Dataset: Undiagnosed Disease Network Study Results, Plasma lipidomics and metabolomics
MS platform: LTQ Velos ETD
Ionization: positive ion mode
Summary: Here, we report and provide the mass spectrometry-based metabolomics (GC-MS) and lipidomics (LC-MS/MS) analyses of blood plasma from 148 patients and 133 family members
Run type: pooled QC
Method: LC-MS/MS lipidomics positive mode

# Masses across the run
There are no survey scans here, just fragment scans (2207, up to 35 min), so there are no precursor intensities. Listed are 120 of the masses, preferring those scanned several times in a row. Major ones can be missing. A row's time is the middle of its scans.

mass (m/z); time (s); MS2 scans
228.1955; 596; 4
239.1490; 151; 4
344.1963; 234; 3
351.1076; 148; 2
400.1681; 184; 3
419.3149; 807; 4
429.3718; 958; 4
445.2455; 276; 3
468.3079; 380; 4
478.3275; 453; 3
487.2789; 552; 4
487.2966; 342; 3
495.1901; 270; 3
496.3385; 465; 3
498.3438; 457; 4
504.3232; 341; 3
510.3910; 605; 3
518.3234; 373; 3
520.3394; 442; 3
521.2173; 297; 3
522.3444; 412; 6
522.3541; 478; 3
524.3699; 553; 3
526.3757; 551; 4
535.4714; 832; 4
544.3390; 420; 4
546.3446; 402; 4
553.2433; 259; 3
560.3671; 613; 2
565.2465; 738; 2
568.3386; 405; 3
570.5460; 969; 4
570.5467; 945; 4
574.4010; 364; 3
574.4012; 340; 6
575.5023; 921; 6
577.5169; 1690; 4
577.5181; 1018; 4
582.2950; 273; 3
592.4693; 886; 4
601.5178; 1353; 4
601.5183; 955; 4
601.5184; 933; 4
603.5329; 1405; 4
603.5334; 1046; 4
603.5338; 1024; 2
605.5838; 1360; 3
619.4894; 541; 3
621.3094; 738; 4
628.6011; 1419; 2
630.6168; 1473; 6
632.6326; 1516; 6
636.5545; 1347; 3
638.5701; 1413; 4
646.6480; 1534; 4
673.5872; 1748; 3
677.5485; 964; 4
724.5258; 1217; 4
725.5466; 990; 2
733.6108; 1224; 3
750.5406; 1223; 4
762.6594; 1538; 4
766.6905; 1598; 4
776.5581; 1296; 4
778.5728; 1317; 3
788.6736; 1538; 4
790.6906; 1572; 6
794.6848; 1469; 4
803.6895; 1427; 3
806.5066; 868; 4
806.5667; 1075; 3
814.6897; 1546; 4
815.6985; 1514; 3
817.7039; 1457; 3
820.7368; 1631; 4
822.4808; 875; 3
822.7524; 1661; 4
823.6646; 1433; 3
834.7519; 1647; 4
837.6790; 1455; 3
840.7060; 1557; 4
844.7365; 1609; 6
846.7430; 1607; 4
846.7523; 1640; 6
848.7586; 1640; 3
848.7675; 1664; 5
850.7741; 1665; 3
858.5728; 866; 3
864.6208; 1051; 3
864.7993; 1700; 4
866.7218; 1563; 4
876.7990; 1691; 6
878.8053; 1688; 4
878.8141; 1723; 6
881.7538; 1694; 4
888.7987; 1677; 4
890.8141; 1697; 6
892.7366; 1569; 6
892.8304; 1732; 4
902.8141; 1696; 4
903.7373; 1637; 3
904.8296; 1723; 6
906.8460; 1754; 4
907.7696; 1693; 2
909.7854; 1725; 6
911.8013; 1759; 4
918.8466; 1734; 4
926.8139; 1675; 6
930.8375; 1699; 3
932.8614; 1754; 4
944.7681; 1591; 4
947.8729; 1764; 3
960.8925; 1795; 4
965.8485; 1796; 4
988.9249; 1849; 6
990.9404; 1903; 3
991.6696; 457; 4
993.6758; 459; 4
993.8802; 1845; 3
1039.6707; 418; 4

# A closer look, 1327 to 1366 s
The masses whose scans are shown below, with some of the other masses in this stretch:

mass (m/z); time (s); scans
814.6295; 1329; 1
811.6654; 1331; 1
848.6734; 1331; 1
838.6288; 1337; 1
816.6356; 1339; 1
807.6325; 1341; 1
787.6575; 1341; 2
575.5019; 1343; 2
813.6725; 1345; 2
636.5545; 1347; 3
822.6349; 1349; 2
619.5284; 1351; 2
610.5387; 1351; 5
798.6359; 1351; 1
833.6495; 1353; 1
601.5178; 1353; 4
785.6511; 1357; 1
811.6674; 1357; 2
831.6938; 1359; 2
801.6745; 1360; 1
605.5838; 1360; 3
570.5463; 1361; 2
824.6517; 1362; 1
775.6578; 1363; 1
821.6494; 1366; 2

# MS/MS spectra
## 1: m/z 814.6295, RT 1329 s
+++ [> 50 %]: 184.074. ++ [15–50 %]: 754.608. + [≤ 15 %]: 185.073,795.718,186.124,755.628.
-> Lipid: PC 38:2 (C46H88NO8P, [M+H]+). Only the total of carbons and double bonds is known.
Peak formulas, by exact mass: 754.608: C44H85NO6P+ (C2H4O2 lost)

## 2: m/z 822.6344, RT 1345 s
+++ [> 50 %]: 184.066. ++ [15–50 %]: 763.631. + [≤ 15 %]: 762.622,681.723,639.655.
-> Ion formula probably C48H89NO7P+. A better scan would help confirm this.

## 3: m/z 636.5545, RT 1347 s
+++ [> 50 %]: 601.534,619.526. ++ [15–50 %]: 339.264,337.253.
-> Ion formula probably C39H74NO5+. Much of the strong signal is not assigned to this ion.

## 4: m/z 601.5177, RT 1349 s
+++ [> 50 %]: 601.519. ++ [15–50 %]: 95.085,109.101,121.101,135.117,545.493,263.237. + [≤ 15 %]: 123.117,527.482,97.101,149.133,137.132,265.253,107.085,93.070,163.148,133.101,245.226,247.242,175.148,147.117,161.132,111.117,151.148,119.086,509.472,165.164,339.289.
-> Ion formula probably C39H69O4+.
Peak formulas, by exact mass: 601.519: C39H69O4+ (precursor) | 545.493: C36H65O3+ (C3H4O lost) | 527.482: C36H63O2+ (C3H6O2 lost) | 509.472: C36H61O+ (C3H8O3 lost) | 339.289: C21H39O3+ | 265.253: C18H33O+ | 263.237: C18H31O+ | 247.242: C18H31+ | 245.226: C18H29+ | 175.148: C13H19+ | 165.164: C12H21+ | 163.148: C12H19+ | 161.132: C12H17+ | 151.148: C11H19+ | 149.133: C11H17+ | 147.117: C11H15+ | 137.132: C10H17+ | 135.117: C10H15+ | 133.101: C10H13+ | 123.117: C9H15+ | 121.101: C9H13+ | 119.086: C9H11+ | 111.117: C8H15+ | 109.101: C8H13+ | 107.085: C8H11+ | 97.101: C7H13+ | 95.085: C7H11+ | 93.070: C7H9+

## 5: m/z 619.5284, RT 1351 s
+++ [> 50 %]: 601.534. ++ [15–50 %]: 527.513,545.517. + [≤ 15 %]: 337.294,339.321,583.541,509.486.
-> Reads as inorganic or metal-containing ion.

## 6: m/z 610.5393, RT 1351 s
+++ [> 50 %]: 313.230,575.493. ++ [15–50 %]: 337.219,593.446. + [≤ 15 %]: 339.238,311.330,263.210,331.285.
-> Ion formula probably C37H72NO5+. Much of the strong signal is not assigned to this ion.

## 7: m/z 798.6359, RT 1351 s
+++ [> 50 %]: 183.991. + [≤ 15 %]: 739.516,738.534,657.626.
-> Ion formula probably C46H89NO7P+. A better scan would help confirm this.
Peak formulas, by exact mass: 183.991: C7H5O4P+•

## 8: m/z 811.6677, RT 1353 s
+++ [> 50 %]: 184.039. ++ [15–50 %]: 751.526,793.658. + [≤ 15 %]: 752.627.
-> Ion C47H92N2O6P+, likely [M+H]+ of C47H91N2O6P; structure open. A better scan would help confirm this.
Peak formulas, by exact mass: 793.658: C47H90N2O5P+ (H2O lost) | 184.039: C11H6NO2+

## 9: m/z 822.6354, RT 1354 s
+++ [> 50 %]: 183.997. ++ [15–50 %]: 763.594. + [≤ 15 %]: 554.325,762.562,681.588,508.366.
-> Ion formula probably C48H89NO7P+. A better scan would help confirm this. Much of the strong signal is not assigned to this ion.

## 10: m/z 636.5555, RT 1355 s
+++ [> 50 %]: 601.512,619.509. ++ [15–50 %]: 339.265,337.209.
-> Composition C39H74NO5+; not identified further. A better scan would help confirm this.

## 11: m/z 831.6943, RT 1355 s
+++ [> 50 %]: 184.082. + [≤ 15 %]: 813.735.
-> Ion formula probably C47H96N2O7P+. Another ion of the same compound would help confirm this.

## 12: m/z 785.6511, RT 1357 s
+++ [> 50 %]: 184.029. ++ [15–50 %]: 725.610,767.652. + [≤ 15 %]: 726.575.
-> Ion C45H90N2O6P+, likely [M+H]+ of C45H89N2O6P; structure open. A better scan would help confirm this.
Peak formulas, by exact mass: 184.029: C8H9O3P+•

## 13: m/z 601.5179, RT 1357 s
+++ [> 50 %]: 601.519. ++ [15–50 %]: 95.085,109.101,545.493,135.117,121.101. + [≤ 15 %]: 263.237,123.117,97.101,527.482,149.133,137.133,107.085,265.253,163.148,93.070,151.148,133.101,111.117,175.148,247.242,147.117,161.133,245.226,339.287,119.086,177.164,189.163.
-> Ion formula probably C39H69O4+.
Peak formulas, by exact mass: 601.519: C39H69O4+ (precursor) | 545.493: C36H65O3+ (C3H4O lost) | 527.482: C36H63O2+ (C3H6O2 lost) | 265.253: C18H33O+ | 263.237: C18H31O+ | 247.242: C18H31+ | 245.226: C18H29+ | 189.163: C14H21+ | 177.164: C13H21+ | 175.148: C13H19+ | 163.148: C12H19+ | 161.133: C12H17+ | 151.148: C11H19+ | 149.133: C11H17+ | 147.117: C11H15+ | 137.133: C10H17+ | 135.117: C10H15+ | 133.101: C10H13+ | 123.117: C9H15+ | 121.101: C9H13+ | 119.086: C9H11+ | 111.117: C8H15+ | 109.101: C8H13+ | 107.085: C8H11+ | 97.101: C7H13+ | 95.085: C7H11+ | 93.070: C7H9+

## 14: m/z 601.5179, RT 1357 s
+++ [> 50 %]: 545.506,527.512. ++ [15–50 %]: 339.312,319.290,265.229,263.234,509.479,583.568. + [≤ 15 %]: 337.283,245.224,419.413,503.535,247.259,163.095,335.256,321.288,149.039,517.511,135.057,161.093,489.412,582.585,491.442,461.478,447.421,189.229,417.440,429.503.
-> Ion formula probably C39H69O4+. Much of the strong signal is not assigned to this ion.

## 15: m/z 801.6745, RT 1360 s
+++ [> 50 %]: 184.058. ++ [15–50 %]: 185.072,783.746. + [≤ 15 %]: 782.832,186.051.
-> Ion formula probably C46H92N2O6P+. The selected precursor is its M+2 isotope peak.

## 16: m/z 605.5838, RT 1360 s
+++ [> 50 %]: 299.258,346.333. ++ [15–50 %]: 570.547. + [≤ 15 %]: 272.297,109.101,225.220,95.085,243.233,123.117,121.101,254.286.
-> Precursor loses H2O + NH3 to 570.547. By mass alone: 109.101 C8H13+, 95.085 C7H11+.

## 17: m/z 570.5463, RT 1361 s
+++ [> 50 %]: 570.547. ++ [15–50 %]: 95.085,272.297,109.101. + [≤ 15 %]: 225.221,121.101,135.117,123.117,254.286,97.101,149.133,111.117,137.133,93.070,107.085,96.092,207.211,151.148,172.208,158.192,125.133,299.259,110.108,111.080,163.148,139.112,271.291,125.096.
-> Ion formula probably C35H72NO4+. A better scan would help confirm this.
Peak formulas, by exact mass: 570.547: C35H72NO4+ (precursor) | 299.259: C18H35O3+ | 225.221: C15H29O+ | 207.211: C15H27+ | 163.148: C12H19+ | 151.148: C11H19+ | 149.133: C11H17+ | 139.112: C9H15O+ | 137.133: C10H17+ | 135.117: C10H15+ | 125.133: C9H17+ | 125.096: C8H13O+ | 123.117: C9H15+ | 121.101: C9H13+ | 111.117: C8H15+ | 111.080: C7H11O+ | 109.101: C8H13+ | 107.085: C8H11+ | 97.101: C7H13+ | 95.085: C7H11+ | 93.070: C7H9+

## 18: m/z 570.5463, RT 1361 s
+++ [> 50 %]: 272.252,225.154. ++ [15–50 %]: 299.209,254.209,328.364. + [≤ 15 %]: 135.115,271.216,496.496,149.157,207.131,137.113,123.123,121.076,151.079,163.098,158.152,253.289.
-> Ion formula probably C35H72NO4+. A better scan would help confirm this.

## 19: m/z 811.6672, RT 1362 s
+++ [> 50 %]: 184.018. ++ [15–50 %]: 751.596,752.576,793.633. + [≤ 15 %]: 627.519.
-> Ion formula probably C47H92N2O6P+. A better scan would help confirm this.
Peak formulas, by exact mass: 793.633: C47H88NO6P+•

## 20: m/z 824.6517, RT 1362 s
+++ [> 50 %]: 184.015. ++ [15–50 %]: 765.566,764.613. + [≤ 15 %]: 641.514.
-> Composition C48H91NO7P+; not identified further. A better scan would help confirm this.

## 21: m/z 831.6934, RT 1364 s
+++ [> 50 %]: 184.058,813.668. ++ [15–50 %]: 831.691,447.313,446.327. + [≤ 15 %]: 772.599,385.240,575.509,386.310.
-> Ion formula probably C47H96N2O7P+. A better scan would help confirm this.

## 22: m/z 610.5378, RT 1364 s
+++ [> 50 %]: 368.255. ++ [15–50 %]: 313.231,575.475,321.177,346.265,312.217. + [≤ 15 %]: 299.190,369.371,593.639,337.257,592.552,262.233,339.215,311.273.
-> Ion formula probably C37H72NO5+. A better scan would help confirm this.
Peak formulas, by exact mass: 369.371: C24H49O2+ | 368.255: C21H36O5+• | 312.217: C17H30NO4+ | 311.273: C23H35+

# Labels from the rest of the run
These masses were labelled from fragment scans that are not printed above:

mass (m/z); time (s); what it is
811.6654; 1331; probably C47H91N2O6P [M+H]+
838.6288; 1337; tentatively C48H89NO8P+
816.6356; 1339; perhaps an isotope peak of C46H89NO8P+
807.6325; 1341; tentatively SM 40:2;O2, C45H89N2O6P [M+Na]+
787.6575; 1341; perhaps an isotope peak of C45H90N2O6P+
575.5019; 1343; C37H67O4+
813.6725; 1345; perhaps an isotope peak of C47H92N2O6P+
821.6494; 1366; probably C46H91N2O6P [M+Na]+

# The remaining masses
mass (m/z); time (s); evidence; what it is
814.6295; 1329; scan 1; PC 38:2, C46H88NO8P [M+H]+
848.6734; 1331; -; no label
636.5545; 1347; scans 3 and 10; tentatively C39H74NO5+ (the spectrum may be mixed)
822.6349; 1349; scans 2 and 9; tentatively C48H89NO7P+
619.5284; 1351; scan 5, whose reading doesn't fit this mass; no label
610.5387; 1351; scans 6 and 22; tentatively C37H72NO5+ (the spectrum may be mixed)
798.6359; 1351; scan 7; tentatively C46H89NO7P+
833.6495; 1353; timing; probably [M+Na]+ of the molecule that gives 811.6674 (C47H91N2O6P)
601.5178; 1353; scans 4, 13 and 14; tentatively C39H69O4+
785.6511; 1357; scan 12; probably C45H89N2O6P [M+H]+
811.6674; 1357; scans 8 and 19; probably C47H91N2O6P [M+H]+
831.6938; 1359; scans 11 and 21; tentatively C47H96N2O7P+
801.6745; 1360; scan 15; perhaps an isotope peak of C46H92N2O6P+
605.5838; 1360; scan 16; no label
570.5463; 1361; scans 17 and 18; tentatively C35H72NO4+
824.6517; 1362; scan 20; probably C48H91NO7P+
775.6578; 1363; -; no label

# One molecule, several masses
- At 1357 s, 2 masses probably come from one molecule, C47H91N2O6P: 811.6674 [M+H]+ and 833.6495 [M+Na]+.